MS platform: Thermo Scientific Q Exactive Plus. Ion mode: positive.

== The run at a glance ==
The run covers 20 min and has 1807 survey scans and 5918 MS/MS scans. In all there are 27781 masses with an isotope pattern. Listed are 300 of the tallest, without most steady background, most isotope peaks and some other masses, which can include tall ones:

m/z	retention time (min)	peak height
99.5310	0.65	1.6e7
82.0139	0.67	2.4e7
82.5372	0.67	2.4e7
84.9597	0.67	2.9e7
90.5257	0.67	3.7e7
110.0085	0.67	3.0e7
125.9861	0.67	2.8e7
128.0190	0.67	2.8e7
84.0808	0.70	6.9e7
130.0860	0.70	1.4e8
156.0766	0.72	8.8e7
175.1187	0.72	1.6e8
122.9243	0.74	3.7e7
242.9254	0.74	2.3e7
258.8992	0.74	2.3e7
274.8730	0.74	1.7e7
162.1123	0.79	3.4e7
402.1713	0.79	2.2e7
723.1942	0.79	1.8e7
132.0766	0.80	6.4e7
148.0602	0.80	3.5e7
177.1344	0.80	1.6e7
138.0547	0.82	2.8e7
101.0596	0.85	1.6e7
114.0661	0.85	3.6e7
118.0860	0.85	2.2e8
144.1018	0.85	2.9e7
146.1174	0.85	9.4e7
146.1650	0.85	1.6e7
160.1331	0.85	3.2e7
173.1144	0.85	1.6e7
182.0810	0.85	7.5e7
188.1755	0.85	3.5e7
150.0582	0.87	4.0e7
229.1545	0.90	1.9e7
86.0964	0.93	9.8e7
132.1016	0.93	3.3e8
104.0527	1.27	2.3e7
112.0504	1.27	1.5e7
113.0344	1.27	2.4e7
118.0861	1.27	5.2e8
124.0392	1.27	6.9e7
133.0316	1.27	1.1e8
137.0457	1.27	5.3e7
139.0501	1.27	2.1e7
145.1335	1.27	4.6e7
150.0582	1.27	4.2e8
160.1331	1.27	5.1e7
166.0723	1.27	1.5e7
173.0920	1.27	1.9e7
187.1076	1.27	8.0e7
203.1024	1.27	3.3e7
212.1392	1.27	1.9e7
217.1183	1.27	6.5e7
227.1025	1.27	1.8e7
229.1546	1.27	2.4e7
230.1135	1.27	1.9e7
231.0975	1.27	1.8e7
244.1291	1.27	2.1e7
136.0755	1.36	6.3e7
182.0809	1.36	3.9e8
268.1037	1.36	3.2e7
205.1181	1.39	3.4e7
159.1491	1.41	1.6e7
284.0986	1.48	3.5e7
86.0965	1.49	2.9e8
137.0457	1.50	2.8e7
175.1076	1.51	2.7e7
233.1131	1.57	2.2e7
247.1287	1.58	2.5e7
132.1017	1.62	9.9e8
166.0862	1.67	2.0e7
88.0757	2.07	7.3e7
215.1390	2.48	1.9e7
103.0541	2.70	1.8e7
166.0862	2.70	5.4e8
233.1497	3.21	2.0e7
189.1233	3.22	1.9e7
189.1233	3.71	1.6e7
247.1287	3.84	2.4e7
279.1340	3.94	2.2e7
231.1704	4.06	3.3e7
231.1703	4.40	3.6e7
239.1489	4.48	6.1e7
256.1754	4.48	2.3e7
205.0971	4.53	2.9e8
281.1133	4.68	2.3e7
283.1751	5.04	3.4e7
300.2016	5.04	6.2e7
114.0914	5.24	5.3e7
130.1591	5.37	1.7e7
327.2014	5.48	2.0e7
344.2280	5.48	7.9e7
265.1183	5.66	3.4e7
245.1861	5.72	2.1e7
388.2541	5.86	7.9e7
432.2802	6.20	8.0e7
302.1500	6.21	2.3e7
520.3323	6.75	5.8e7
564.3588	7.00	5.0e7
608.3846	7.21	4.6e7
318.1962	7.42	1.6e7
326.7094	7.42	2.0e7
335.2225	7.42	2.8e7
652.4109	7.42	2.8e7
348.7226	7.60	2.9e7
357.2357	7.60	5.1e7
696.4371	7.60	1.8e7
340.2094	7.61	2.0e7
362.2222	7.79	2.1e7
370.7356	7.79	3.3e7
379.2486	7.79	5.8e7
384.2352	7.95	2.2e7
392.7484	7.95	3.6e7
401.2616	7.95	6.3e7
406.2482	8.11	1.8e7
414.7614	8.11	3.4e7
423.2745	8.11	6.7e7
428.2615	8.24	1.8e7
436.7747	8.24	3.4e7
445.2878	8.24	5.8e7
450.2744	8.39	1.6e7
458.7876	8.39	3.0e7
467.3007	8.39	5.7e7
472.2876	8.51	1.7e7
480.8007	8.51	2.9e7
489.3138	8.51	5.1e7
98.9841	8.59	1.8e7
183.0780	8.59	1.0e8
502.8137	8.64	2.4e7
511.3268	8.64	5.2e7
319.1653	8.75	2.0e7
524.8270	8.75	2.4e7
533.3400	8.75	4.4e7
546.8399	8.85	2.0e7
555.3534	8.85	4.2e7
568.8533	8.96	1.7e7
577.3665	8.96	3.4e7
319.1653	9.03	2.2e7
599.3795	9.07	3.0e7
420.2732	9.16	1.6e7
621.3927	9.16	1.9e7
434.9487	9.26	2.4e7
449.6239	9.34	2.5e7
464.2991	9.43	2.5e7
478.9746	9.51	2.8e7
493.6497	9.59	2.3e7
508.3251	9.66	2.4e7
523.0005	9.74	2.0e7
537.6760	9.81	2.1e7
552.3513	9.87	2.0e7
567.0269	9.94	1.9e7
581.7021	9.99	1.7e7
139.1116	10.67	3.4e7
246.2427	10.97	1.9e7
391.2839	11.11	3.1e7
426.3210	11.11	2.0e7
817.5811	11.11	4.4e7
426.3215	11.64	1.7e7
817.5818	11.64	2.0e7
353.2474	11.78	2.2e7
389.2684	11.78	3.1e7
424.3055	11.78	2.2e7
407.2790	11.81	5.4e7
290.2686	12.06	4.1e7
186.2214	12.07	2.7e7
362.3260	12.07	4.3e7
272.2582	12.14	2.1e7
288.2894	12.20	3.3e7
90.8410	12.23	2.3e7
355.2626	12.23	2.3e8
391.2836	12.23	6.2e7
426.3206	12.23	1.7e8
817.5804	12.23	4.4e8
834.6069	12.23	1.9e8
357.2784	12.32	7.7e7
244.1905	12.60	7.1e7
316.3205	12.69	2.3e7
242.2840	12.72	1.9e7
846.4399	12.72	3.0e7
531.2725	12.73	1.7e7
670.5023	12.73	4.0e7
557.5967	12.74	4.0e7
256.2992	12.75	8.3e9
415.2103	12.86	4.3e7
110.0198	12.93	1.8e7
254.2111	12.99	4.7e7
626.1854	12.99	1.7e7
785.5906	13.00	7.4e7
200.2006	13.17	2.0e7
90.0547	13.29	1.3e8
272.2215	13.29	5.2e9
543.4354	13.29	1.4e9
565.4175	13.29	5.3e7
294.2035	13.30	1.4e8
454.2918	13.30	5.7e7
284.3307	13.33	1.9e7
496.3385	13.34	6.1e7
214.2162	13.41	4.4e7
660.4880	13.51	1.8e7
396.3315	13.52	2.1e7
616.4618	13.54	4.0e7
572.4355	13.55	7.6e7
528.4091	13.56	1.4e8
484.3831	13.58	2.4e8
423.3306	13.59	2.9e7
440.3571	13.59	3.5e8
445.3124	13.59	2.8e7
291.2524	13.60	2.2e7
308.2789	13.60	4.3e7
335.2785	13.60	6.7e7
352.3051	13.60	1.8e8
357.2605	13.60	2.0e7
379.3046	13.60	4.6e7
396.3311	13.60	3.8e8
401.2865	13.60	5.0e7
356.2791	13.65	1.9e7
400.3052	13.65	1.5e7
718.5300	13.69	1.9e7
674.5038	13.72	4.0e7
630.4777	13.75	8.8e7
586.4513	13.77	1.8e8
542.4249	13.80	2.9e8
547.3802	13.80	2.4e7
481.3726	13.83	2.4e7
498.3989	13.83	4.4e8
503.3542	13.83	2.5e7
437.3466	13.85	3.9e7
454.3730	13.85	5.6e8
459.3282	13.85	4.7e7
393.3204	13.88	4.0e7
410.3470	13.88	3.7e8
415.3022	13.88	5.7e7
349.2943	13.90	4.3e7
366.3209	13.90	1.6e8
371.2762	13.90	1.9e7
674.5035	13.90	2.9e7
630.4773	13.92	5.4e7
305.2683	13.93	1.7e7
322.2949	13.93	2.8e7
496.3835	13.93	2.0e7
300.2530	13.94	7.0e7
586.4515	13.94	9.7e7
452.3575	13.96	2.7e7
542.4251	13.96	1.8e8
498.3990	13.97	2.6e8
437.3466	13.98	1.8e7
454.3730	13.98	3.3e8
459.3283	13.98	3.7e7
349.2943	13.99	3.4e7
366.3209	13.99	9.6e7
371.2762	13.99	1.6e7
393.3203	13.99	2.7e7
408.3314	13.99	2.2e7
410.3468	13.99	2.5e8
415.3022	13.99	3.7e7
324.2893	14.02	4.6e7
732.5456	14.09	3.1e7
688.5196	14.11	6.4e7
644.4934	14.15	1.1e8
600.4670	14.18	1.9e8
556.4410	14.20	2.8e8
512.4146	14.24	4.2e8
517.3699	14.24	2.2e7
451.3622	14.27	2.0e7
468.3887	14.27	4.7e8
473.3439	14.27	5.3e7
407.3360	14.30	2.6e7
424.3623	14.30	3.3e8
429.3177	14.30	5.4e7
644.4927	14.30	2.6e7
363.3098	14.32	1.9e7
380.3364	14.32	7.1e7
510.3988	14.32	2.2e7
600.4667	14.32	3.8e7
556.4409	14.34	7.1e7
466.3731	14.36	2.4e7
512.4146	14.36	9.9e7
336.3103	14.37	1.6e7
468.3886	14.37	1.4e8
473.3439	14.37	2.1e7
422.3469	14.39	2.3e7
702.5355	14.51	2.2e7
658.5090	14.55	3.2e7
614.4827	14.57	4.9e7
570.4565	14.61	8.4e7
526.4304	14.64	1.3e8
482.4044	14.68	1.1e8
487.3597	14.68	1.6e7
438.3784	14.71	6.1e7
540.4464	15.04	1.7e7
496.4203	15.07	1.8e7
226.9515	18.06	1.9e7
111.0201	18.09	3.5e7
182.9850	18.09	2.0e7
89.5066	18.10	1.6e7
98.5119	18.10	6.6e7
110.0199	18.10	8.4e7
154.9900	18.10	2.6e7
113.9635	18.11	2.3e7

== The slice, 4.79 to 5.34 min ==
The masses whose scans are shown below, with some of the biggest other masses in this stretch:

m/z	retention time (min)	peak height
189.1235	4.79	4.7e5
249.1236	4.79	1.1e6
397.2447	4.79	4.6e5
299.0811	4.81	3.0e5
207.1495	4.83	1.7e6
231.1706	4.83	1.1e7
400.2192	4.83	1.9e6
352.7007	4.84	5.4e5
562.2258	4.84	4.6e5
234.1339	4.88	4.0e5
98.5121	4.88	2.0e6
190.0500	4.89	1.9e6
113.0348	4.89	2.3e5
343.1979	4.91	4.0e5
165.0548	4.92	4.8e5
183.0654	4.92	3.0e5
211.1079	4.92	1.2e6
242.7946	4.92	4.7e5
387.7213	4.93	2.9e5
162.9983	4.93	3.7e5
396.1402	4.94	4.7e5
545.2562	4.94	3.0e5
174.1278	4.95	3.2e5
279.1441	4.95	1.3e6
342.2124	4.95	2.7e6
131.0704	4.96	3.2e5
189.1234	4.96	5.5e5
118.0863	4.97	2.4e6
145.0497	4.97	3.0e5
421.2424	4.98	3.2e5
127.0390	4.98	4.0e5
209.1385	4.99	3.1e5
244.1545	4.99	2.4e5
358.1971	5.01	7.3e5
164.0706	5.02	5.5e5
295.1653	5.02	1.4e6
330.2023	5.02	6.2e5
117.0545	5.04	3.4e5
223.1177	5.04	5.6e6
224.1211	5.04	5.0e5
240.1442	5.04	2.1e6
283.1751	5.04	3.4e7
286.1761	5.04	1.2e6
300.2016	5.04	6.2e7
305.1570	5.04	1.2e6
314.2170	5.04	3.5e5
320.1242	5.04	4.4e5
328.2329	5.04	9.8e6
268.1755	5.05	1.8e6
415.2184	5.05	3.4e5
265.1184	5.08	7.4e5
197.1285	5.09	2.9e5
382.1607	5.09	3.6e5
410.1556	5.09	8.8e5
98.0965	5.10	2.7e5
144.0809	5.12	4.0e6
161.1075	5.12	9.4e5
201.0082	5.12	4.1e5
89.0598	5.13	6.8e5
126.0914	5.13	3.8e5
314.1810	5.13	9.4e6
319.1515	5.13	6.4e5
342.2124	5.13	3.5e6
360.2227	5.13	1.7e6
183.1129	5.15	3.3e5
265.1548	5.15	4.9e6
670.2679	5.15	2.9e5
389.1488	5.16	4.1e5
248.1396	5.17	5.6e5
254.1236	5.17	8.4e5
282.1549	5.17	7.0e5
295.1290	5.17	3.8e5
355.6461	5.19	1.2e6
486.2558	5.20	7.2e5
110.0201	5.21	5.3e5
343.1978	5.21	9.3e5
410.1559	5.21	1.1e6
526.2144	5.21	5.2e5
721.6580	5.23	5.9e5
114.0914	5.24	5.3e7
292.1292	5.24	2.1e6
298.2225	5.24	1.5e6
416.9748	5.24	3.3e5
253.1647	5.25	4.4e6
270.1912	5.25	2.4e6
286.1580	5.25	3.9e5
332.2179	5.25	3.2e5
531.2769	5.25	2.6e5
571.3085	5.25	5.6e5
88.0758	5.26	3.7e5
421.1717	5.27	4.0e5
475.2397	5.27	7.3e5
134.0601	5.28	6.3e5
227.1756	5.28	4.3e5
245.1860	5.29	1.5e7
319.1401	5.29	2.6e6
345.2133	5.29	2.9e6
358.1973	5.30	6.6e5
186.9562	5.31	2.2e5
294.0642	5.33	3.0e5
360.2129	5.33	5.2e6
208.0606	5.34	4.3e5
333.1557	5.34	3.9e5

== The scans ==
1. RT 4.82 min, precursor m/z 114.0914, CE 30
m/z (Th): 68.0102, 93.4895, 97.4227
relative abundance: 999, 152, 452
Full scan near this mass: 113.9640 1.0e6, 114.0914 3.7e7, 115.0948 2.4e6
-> Ion formula C6H12NO+; adduct and structure open. This scan alone may not settle the call. Much of the strong signal is not assigned to this ion.

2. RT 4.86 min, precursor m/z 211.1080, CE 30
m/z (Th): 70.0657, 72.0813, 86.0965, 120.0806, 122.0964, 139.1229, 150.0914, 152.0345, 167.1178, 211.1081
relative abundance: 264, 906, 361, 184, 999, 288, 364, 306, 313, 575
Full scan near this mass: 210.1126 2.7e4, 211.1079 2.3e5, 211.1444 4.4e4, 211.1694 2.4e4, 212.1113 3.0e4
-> Ion C10H15N2O3+, likely [M+H]+ of C10H14N2O3; structure open. Confidence 0.90.
Structure candidates for C10H14N2O3 [M+H]+, most likely first: NCCCCn1c(C=O)ccc1C(=O)O (in silico), p=12% | none of these, p=88%

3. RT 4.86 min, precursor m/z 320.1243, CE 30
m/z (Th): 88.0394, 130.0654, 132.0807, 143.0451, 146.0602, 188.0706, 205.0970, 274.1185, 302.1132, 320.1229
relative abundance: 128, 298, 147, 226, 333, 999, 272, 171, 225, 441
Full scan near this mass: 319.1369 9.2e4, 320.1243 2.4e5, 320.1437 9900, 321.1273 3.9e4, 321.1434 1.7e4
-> Precursor loses H2O to 302.1132, CH2O2 to 274.1185. Tentatively aspartyltryptophan, NC(CC(=O)O)C(=O)NC(Cc1c[nH]c2ccccc12)C(=O)O or a related isomer (C15H17N3O5, [M+H]+). Confidence 0.53. Class: Carboxylic acids and derivatives.
Structure candidates for C15H17N3O5 [M+H]+, most likely first: aspartyltryptophan, NC(CC(=O)O)C(=O)NC(Cc1c[nH]c2ccccc12)C(=O)O, p=42% | NC(CC(=O)NC(Cc1c[nH]c2ccccc12)C(=O)O)C(=O)O, p=3% | none of these, p=55%

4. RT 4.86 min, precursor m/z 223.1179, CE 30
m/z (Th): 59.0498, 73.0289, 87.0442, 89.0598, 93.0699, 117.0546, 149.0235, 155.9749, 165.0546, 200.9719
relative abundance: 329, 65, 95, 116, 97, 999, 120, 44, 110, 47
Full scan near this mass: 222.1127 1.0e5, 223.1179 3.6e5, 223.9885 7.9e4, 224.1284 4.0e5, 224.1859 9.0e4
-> Ion C9H19O6+, likely [M+H]+ of C9H18O6; structure open. Confidence 1.00.
Structure candidates for C9H18O6 [M+H]+, most likely first: methyl 2-[2-[2-(2-hydroxyethoxy)ethoxy]ethoxy]acetate, COC(=O)COCCOCCOCCO, p=9% | 2-[2-(2-hydroxyethoxy)ethoxy]ethyl 2-methoxyacetate, COCC(=O)OCCOCCOCCO, p=4% | none of these, p=87%

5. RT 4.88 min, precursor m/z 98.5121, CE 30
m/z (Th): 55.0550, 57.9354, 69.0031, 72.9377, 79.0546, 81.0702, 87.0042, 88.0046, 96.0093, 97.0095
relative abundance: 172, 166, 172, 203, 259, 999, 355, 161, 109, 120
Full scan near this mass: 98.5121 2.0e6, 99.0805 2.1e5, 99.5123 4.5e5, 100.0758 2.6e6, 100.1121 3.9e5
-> Not annotated.

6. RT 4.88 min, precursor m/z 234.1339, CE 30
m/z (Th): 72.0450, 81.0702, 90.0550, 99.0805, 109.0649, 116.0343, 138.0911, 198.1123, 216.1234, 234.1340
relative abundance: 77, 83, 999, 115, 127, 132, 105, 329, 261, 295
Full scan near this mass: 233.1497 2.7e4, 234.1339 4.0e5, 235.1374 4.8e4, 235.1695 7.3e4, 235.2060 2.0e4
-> Ion C10H20NO5+, likely [M+H]+ of C10H19NO5; structure open. Confidence 0.99.
Structure candidates for C10H19NO5 [M+H]+, most likely first: CC(O)C(C)(C)C(O)C(=O)NCCC(=O)O, p=20% | CCC(C)(CO)C(O)C(=O)NCCC(=O)O (in silico), p=10% | CC(C)(CCO)C(O)C(=O)NCCC(=O)O, p=3% | none of these, p=67%

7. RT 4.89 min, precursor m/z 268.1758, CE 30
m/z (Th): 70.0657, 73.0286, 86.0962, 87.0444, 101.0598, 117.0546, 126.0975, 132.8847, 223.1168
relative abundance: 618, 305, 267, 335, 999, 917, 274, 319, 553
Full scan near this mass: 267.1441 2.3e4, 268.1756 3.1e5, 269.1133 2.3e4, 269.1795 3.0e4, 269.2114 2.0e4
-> Precursor loses C2H7N to 223.1168. Ion formula C11H26NO6+; adduct and structure open. This scan alone may not settle the call. Confidence 0.97.

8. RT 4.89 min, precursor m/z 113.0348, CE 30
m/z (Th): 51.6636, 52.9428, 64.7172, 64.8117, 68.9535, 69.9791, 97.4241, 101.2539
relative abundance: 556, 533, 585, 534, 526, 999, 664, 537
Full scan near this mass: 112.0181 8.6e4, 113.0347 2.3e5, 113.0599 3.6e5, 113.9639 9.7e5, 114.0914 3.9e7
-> Ion formula probably C4H5N2O2+. Much of the strong signal is not assigned to this ion. The spectrum may be mixed.

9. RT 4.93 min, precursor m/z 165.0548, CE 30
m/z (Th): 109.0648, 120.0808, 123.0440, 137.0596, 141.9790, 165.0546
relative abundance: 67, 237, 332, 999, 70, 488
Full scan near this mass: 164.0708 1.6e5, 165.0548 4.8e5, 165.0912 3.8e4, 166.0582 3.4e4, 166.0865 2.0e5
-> Precursor loses CO to 137.0596, C2H2O to 123.0440. Fragments with one fitting formula: 123.0440 C7H7O2+, 109.0648 C7H9O+. Tentative formulas, best first: C9H9O3+ 0.95.

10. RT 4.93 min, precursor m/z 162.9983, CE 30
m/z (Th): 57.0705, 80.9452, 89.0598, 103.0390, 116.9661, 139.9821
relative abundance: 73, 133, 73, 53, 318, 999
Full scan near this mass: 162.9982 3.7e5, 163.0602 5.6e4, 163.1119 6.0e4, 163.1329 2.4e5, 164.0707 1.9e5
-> Likely inorganic or metal-containing ion. This scan alone may not settle the call. Confidence 0.78. The spectrum may be mixed.

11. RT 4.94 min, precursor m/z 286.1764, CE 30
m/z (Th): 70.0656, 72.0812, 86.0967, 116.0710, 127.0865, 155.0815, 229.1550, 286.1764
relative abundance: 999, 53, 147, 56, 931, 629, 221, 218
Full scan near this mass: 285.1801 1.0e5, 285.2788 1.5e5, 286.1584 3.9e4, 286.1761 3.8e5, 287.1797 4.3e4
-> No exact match. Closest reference: diprotin A, CCC(C)C(N)C(=O)N1CCCC1C(=O)NC(C(=O)O)C(C)CC ([M+H]+ 342.2387), shifted by -56.0626 (-C4H8). Formula C13H23N3O4, [M+H]+. Treat the relationship as a lead only.

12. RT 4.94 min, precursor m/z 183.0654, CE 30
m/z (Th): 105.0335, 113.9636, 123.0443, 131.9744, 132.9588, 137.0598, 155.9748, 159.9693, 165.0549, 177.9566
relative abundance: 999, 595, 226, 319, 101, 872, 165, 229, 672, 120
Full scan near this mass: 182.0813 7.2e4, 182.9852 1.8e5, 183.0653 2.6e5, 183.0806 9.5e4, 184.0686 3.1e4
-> Ion C9H11O4+, likely [M+H]+ of C9H10O4; structure open. Confidence 0.91.
Structure candidates for C9H10O4 [M+H]+, most likely first: 3,5-Dihydroxyphenylpropionoic acid, O=C(O)CCc1cc(O)cc(O)c1, p=30% | Dictyofuran A, Cc1cc2c(o1)CC(O)C(O)C2=O, p=5% | Cc1cc(CCC(=O)O)oc(=O)c1 (in silico), p=3% | none of these, p=62%

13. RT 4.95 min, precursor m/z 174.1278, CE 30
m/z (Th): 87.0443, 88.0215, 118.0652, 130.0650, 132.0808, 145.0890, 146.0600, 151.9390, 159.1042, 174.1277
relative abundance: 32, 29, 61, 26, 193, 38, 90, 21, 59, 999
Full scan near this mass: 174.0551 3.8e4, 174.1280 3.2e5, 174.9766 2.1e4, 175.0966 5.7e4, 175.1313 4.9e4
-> Precursor loses C3H6 to 132.0808, C4H8 to 118.0652. [M+H]+ of C12H15N, probably 2,2,4-Trimethyl-1,2-dihydroquinoline, CC1=CC(C)(C)Nc2ccccc21. Confidence 0.73.
Structure candidates for C12H15N [M+H]+, most likely first: 2,2,4-Trimethyl-1,2-dihydroquinoline, CC1=CC(C)(C)Nc2ccccc21, p=73% | none of these, p=27%

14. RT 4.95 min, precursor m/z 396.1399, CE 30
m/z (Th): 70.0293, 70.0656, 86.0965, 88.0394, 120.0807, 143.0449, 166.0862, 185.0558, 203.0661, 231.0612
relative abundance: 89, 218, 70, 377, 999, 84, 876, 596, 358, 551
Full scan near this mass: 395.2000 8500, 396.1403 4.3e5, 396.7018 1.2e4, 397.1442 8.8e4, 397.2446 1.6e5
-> Tentatively Asp-Asp-Phe, NC(CC(=O)O)C(=O)NC(CC(=O)O)C(=O)NC(Cc1ccccc1)C(=O)O or a related isomer (C17H21N3O8, [M+H]+). Confidence 0.65. Class: Polypeptides.

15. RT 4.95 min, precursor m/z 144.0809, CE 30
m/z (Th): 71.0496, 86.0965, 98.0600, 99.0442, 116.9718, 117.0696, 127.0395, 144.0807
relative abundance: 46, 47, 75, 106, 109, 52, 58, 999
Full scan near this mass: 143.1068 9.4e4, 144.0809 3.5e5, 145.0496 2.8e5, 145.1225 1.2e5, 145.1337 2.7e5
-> Precursor loses HCN to 117.0696. Ion formula probably C10H10N+. This scan alone may not settle the call.

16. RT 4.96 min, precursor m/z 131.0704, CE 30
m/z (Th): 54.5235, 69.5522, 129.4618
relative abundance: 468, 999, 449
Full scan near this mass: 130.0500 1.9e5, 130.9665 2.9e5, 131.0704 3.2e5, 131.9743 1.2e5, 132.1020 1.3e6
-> Ion formula probably C6H11O3+. This scan alone may not settle the call. Much of the strong signal is not assigned to this ion. The spectrum may be mixed.

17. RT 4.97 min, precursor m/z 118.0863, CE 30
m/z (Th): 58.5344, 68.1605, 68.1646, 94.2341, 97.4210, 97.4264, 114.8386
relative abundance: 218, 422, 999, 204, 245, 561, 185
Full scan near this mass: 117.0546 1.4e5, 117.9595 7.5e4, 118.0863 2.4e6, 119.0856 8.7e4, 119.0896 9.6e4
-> Ion formula C5H12NO2+; adduct and structure open. This scan alone may not settle the call. Much of the strong signal is not assigned to this ion.

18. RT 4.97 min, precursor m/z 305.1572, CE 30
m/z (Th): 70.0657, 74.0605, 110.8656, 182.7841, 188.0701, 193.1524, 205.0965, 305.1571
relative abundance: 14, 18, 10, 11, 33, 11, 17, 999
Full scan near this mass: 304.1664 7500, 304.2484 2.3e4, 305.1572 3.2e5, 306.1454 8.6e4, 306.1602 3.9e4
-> Tentatively fenoterol, CC(Cc1ccc(O)cc1)NCC(O)c1cc(O)cc(O)c1 (C17H21NO4, [M+H]+). Confidence 0.52. Class: Benzene and substituted derivatives. What was isolated is the M+1 isotope of that ion.

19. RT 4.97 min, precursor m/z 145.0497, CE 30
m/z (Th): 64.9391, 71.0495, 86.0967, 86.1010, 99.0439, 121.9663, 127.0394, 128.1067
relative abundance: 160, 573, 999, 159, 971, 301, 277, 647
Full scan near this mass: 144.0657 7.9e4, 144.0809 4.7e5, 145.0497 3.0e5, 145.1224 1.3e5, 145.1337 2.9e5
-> Precursor loses CH2O2 to 99.0439, C2H2O3 to 71.0495. Fragments with one fitting formula: 127.0394 C6H7O3+, 99.0439 C5H7O2+, 71.0495 C4H7O+. The spectrum may be mixed.

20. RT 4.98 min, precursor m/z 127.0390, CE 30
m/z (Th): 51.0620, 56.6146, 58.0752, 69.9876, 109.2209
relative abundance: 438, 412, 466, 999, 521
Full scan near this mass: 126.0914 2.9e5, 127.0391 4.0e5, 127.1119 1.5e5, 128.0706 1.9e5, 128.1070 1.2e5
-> Ion formula probably C6H7O3+. Much of the strong signal is not assigned to this ion.

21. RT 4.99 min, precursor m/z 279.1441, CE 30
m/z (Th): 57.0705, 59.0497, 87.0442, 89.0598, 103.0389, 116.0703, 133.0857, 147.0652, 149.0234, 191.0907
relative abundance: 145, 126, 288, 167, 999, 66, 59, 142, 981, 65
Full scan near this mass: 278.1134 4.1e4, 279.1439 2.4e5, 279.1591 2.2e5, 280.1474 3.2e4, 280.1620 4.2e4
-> Ion C12H23O7+, likely [M+H]+ of C12H22O7; structure open. Confidence 0.72. The spectrum may be mixed.
Structure candidates for C12H22O7 [M+H]+, most likely first: 1,4,7,10,13,16-hexaoxacyclooctadecan-2-one, O=C1COCCOCCOCCOCCOCCO1, p=44% | C1=COCCOOCCOCCOCCOCCO1 (in silico), p=3% | none of these, p=53%

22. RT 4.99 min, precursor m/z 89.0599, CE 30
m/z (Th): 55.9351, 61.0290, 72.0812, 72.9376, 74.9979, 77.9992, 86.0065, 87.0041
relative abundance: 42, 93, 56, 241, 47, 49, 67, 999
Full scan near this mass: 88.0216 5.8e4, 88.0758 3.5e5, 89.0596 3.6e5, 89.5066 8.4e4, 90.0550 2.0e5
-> Ion formula C4H9O2+; adduct and structure open. May be an in-source fragment. Much of the strong signal is not assigned to this ion.

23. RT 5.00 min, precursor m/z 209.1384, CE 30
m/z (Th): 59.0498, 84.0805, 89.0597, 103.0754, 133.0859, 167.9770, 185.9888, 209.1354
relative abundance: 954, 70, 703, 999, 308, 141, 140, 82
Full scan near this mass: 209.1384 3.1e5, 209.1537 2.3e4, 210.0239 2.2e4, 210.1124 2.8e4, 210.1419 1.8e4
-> [M+H]+ of C9H20O5, probably COCCOCCOCCOCCO. Confidence 0.82. Class: Organooxygen compounds.
Structure candidates for C9H20O5 [M+H]+, most likely first: COCCOCCOCCOCCO, p=82% | none of these, p=18%

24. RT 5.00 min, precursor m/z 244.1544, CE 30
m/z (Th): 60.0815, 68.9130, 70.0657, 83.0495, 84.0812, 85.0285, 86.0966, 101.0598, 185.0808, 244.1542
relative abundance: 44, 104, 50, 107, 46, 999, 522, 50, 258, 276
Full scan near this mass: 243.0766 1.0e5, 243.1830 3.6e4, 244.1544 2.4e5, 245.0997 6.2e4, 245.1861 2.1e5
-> acylcarnitine; CAR 5:1; C12H21NO4; [M+H]+.

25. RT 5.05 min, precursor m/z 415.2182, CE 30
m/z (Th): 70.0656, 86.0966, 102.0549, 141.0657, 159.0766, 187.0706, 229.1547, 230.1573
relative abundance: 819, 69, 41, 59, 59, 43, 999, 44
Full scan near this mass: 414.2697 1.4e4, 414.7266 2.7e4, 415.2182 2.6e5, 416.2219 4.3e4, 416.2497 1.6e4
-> Ion C18H31N4O7+, likely [M+H]+ of C18H30N4O7; structure open. Confidence 0.99.

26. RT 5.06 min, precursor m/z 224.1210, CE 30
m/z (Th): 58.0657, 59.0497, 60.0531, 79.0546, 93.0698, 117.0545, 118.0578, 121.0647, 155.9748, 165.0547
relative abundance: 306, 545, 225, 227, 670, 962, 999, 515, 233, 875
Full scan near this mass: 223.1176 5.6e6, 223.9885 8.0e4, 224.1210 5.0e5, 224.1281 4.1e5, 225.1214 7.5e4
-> Ion formula C9H19O6+; adduct and structure open. What was isolated is the M+1 isotope of that ion. The spectrum may be mixed.

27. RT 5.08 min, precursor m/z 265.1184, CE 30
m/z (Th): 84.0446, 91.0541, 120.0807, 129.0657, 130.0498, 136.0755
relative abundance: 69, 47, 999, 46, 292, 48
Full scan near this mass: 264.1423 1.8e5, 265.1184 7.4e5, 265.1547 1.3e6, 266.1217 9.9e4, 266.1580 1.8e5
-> [M+H]+ of C13H16N2O4, probably Phenylacetylglutamine, NC(=O)CCC(NC(=O)Cc1ccccc1)C(=O)O. Confidence 0.82. Class: Carboxylic acids and derivatives. The spectrum may be mixed.
Structure candidates for C13H16N2O4 [M+H]+, most likely first: Phenylacetylglutamine, NC(=O)CCC(NC(=O)Cc1ccccc1)C(=O)O, p=82% | none of these, p=18%

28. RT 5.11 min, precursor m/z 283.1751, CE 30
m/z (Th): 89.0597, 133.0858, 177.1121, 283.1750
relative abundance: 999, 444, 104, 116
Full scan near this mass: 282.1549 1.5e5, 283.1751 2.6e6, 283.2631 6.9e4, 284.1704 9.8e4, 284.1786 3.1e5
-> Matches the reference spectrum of Hexaethylene glycol. Formula C12H26O7, ion [M+H]+, structure OCCOCCOCCOCCOCCOCCO. (Organic oxygen compounds > Organooxygen compounds)

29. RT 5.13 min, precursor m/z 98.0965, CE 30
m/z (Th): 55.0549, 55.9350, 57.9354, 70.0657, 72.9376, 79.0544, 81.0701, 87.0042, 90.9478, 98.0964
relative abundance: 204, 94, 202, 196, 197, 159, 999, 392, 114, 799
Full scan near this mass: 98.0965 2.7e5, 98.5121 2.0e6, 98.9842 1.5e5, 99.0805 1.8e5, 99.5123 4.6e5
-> Ion formula C6H12N+; adduct and structure open. Confidence 0.99.

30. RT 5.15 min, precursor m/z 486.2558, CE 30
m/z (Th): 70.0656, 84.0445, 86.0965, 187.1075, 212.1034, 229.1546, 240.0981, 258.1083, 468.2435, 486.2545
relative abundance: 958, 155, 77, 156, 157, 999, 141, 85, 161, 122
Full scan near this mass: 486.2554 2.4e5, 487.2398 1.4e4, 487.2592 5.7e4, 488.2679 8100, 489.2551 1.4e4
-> Ion C21H36N5O8+, likely [M+H]+ of C21H35N5O8; structure open. Confidence 0.96.
Structure candidates for C21H35N5O8 [M+H]+, most likely first: CC(C)CC(NC(=O)C1CCCN1C(=O)C(CCC(N)=O)NC(=O)C(N)CCC(=O)O)C(=O)O (in silico), p=6% | CCC(C)C(NC(=O)C1CCCN1C(=O)C(CCC(N)=O)NC(=O)C(N)CCC(=O)O)C(=O)O (in silico), p=5% | none of these, p=89%

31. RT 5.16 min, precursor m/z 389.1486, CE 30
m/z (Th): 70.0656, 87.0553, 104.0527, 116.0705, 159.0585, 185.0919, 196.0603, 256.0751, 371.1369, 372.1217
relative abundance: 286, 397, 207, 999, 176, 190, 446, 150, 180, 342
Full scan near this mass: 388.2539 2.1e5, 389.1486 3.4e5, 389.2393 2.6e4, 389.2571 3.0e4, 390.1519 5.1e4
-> Precursor loses NH3 to 372.1217, H2O to 371.1369. Ion formula probably C15H25N4O6S+. Confidence 0.87.

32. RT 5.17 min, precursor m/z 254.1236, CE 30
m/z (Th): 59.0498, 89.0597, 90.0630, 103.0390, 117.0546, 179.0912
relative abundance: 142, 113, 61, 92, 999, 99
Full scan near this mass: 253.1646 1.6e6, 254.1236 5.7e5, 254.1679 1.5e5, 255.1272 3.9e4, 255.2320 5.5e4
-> Ion formula C9H20NO7+; adduct and structure open. Confidence 1.00. Class: Carboxylic acids and derivatives.

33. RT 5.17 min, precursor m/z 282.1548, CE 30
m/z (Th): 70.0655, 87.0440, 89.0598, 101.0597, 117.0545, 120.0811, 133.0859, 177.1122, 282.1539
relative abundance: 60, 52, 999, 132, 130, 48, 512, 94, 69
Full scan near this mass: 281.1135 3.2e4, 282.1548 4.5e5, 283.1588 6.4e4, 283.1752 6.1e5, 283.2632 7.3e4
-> Ion formula C11H24NO7+; adduct and structure open. Confidence 0.93.

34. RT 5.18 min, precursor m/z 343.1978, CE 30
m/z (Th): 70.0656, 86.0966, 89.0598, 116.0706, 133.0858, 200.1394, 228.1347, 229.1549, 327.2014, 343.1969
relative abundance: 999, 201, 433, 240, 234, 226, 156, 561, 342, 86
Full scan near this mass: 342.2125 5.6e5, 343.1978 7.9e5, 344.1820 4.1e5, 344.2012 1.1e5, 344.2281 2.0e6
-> Ion C15H27N4O5+, likely [M+H]+ of C15H26N4O5; structure open. Confidence 0.92. Class: Polypeptides.

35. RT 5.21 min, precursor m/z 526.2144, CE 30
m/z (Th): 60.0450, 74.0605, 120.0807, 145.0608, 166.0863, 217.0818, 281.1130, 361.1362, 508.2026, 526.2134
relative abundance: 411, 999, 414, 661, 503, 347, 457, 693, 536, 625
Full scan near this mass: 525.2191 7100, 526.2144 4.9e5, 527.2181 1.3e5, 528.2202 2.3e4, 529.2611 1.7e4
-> Precursor loses H2O to 508.2026. Ion formula probably C22H32N5O10+. Confidence 0.82.
Structure candidates for C22H31N5O10 [M+H]+, most likely first: CC(O)C(NC(=O)CNC(=O)C(CO)NC(=O)C(CC(=O)O)NC(=O)C(N)Cc1ccccc1)C(=O)O, p=12% | NC(CO)C(=O)NCC(=O)NC(CCC(=O)O)C(=O)NC(CO)C(=O)NC(Cc1ccccc1)C(=O)O (in silico), p=5% | NC(CCC(=O)O)C(=O)NC(CO)C(=O)NC(Cc1ccccc1)C(=O)NC(CO)C(=O)NCC(=O)O, p=4% | NC(CO)C(=O)NC(CCC(=O)O)C(=O)NC(CO)C(=O)NCC(=O)NC(Cc1ccccc1)C(=O)O (in silico), p=3% | none of these, p=76%

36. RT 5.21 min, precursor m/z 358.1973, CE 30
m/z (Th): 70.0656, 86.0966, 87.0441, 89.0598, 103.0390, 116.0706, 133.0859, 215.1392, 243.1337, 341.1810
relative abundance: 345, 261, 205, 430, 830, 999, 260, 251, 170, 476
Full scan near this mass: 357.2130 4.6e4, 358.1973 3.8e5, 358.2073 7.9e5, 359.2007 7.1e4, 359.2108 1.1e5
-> Ion C16H28N3O6+, likely [M+H]+ of C16H27N3O6; structure open. Confidence 0.76. The spectrum may be mixed.

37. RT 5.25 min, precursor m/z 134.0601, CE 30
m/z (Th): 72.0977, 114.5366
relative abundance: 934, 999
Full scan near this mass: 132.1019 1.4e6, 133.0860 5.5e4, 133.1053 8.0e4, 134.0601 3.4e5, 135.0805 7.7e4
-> Ion formula C8H8NO+; adduct and structure open. May be an in-source fragment. Much of the strong signal is not assigned to this ion.

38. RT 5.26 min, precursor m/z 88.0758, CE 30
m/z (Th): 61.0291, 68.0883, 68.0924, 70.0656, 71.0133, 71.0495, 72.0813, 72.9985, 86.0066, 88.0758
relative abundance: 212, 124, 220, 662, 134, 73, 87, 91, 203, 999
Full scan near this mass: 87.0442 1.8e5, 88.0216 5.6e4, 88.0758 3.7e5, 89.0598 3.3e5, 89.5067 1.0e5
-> Precursor loses NH3 to 71.0495, H2O to 70.0656. Ion formula C4H10NO+; adduct and structure open. May be an in-source fragment.

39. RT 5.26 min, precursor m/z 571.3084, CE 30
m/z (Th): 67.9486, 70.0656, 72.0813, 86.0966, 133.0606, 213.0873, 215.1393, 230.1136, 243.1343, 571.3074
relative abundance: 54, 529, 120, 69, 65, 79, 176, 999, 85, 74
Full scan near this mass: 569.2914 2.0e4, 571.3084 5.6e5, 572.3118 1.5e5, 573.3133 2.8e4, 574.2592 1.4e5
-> Fragments with one fitting formula: 86.0966 C5H12N+, 72.0813 C4H10N+, 70.0656 C4H8N+. Possible markers: 70.0656 (proline immonium).

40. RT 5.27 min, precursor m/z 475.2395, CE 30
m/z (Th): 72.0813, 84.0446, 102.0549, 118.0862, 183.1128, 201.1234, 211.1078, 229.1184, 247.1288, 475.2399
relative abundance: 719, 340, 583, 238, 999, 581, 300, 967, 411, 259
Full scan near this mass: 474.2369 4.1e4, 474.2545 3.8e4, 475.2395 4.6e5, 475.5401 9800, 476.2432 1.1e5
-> Ion C20H35N4O9+, likely [M+H]+ of C20H34N4O9; structure open. Confidence 0.95. Class: Polypeptides.
Structure candidates for C20H34N4O9 [M+H]+, most likely first: CC(C)C(NC(=O)C(CCC(=O)O)NC(=O)C(NC(=O)C(N)CCC(=O)O)C(C)C)C(=O)O (in silico), p=13% | none of these, p=87%

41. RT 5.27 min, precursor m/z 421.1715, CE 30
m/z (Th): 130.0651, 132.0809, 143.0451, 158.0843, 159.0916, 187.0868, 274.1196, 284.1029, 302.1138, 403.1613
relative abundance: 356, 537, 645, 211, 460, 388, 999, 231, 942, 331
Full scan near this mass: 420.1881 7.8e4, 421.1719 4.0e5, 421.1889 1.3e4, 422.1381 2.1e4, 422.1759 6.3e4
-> Precursor loses H2O to 403.1613. Likely CC(O)C(NC(=O)C(Cc1c[nH]c2ccccc12)NC(=O)C(N)CC(=O)O)C(=O)O or a close isomer (C19H24N4O7, [M+H]+). Confidence 0.73. Class: Polypeptides.

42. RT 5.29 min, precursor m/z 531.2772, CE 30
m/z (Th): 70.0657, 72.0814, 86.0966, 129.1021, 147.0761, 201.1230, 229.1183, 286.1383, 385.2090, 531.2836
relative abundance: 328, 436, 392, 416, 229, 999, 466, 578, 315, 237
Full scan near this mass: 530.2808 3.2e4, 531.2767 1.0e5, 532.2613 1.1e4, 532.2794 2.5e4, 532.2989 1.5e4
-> Ion C22H39N6O9+, likely [M+H]+ of C22H38N6O9; structure open. Confidence 0.97. Class: Polypeptides.

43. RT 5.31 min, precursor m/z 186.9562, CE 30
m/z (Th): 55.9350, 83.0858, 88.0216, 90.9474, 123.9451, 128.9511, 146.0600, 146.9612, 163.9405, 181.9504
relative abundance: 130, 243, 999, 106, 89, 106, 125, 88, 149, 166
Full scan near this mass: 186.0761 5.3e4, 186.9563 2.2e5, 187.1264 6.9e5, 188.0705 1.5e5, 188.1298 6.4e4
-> Likely inorganic or metal-containing ion. Confidence 0.80. The spectrum may be mixed.

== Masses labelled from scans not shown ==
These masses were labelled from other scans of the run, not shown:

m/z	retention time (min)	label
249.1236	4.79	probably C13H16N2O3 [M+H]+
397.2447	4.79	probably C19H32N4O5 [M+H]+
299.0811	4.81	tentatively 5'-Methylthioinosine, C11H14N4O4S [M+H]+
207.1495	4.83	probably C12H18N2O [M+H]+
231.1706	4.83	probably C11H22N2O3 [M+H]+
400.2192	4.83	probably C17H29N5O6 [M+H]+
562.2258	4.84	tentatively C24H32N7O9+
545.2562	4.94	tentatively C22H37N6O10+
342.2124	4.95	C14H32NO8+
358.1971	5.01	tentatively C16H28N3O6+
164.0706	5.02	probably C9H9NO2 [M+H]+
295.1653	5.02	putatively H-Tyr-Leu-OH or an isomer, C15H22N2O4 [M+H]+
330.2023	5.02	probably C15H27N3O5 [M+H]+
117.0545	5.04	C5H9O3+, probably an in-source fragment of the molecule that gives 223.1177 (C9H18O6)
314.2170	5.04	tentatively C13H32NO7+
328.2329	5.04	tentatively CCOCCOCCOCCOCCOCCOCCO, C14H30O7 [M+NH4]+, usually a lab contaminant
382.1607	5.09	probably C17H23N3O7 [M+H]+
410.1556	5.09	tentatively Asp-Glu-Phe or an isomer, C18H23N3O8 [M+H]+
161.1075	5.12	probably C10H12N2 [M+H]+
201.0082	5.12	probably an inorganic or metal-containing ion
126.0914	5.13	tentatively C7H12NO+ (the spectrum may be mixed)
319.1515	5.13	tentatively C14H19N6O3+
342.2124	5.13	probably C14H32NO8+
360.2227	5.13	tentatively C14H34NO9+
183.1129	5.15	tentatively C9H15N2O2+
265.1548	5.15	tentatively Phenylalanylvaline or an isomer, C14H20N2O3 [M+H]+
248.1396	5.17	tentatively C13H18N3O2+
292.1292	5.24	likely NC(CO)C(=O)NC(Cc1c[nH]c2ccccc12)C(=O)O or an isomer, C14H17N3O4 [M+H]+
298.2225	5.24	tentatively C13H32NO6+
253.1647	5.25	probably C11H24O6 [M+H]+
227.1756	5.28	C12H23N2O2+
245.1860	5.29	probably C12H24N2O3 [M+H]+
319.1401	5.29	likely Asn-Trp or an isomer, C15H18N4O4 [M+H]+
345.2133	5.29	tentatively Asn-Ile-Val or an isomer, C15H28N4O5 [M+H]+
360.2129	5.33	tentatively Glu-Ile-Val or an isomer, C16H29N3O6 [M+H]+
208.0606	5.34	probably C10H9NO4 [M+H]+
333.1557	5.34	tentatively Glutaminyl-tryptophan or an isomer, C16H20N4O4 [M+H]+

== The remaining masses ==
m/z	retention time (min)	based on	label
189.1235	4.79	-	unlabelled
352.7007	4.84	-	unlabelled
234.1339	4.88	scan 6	probably C10H19NO5 [M+H]+
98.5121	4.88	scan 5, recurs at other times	unlabelled (perhaps background, or a peak's tail)
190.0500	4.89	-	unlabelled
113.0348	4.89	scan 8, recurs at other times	tentatively C4H5N2O2+ (the spectrum may be mixed) (perhaps background, or a peak's tail)
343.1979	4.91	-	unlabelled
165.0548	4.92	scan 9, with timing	probably [M+H-H2O]+ of the molecule that gives 183.0654 (C9H10O4)
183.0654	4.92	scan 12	probably C9H10O4 [M+H]+
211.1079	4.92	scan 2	probably C10H14N2O3 [M+H]+
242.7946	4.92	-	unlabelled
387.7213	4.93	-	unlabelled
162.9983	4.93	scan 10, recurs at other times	probably an inorganic or metal-containing ion (perhaps background, or a peak's tail)
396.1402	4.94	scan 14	tentatively Asp-Asp-Phe or an isomer, C17H21N3O8 [M+H]+
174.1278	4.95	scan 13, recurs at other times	likely 2,2,4-Trimethyl-1,2-dihydroquinoline, C12H15N [M+H]+, usually a lab contaminant (perhaps background, or a peak's tail)
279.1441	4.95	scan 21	probably C12H22O7 [M+H]+ (the spectrum may be mixed)
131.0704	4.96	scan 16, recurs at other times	tentatively C6H11O3+ (the spectrum may be mixed) (perhaps background, or a peak's tail)
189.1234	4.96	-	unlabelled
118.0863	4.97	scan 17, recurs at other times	probably C5H12NO2+ (the spectrum may be mixed) (perhaps background, or a peak's tail)
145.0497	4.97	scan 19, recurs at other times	unlabelled (perhaps background, or a peak's tail)
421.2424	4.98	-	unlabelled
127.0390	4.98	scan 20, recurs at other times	tentatively C6H7O3+ (the spectrum may be mixed) (perhaps background, or a peak's tail)
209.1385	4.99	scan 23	likely COCCOCCOCCOCCO, C9H20O5 [M+H]+, usually a lab contaminant
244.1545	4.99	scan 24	CAR 5:1, C12H21NO4 [M+H]+
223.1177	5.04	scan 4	probably C9H18O6 [M+H]+
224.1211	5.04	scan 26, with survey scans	probably an isotope peak of 223.1177
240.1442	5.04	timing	probably [M+NH4]+ of the molecule that gives 223.1177 (C9H18O6)
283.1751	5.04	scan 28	putatively Hexaethylene glycol, C12H26O7 [M+H]+, usually a lab contaminant
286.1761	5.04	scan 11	probably C13H23N3O4 [M+H]+
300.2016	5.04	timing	probably [M+NH4]+ of the molecule that gives 283.1751 (putatively Hexaethylene glycol), usually a lab contaminant
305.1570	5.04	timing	probably [M+Na]+ of the molecule that gives 283.1751 (putatively Hexaethylene glycol), usually a lab contaminant
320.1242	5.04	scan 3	tentatively aspartyltryptophan or an isomer, C15H17N3O5 [M+H]+
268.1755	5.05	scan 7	probably C11H26NO6+
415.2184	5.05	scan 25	probably C18H30N4O7 [M+H]+
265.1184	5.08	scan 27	likely Phenylacetylglutamine, C13H16N2O4 [M+H]+ (the spectrum may be mixed)
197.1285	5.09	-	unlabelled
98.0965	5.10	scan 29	C6H12N+
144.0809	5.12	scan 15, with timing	probably [M+H-NH3]+ of the molecule that gives 161.1075 (C10H12N2)
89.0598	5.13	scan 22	probably C4H9O2+ (the spectrum may be mixed)
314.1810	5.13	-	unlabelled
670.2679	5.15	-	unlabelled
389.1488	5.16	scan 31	tentatively C15H25N4O6S+
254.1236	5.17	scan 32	C9H20NO7+
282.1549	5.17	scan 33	C11H24NO7+
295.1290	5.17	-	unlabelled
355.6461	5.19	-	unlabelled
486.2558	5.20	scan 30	probably C21H35N5O8 [M+H]+
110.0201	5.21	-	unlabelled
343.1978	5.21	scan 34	probably C15H26N4O5 [M+H]+
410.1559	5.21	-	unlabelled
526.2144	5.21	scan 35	tentatively C22H32N5O10+
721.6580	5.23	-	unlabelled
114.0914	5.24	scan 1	probably C6H12NO+ (the spectrum may be mixed)
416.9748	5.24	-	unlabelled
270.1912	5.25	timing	probably [M+NH4]+ of the molecule that gives 253.1647 (C11H24O6)
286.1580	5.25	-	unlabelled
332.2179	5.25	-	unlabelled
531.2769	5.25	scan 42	probably C22H38N6O9 [M+H]+
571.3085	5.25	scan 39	unlabelled
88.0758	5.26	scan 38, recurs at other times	probably C4H10NO+ (perhaps background, or a peak's tail)
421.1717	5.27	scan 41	likely CC(O)C(NC(=O)C(Cc1c[nH]c2ccccc12)NC(=O)C(N)CC(=O)O)C(=O)O or an isomer, C19H24N4O7 [M+H]+
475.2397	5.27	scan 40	probably C20H34N4O9 [M+H]+
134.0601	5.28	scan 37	probably C8H8NO+ (the spectrum may be mixed)
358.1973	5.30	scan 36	probably C16H27N3O6 [M+H]+ (the spectrum may be mixed)
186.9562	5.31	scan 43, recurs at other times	probably an inorganic or metal-containing ion (perhaps background, or a peak's tail)
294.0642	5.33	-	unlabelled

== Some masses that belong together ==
- At 4.92 min, 2 masses probably come from one molecule, C9H10O4: 183.0654 [M+H]+ and 165.0548 [M+H-H2O]+.
- At 5.04 min, 3 masses probably come from one molecule, putatively Hexaethylene glycol (C12H26O7), usually a lab contaminant: 283.1751 [M+H]+, 305.1570 [M+Na]+ and 300.2016 [M+NH4]+.
- At 5.04 min, 3 masses probably come from one molecule, C9H18O6: 223.1177 [M+H]+, 240.1442 [M+NH4]+ and 117.0545 fragment.
- At 5.12 min, 2 masses probably come from one molecule, C10H12N2: 161.1075 [M+H]+ and 144.0809 [M+H-NH3]+.
- At 5.25 min, 2 masses probably come from one molecule, C11H24O6: 253.1647 [M+H]+ and 270.1912 [M+NH4]+.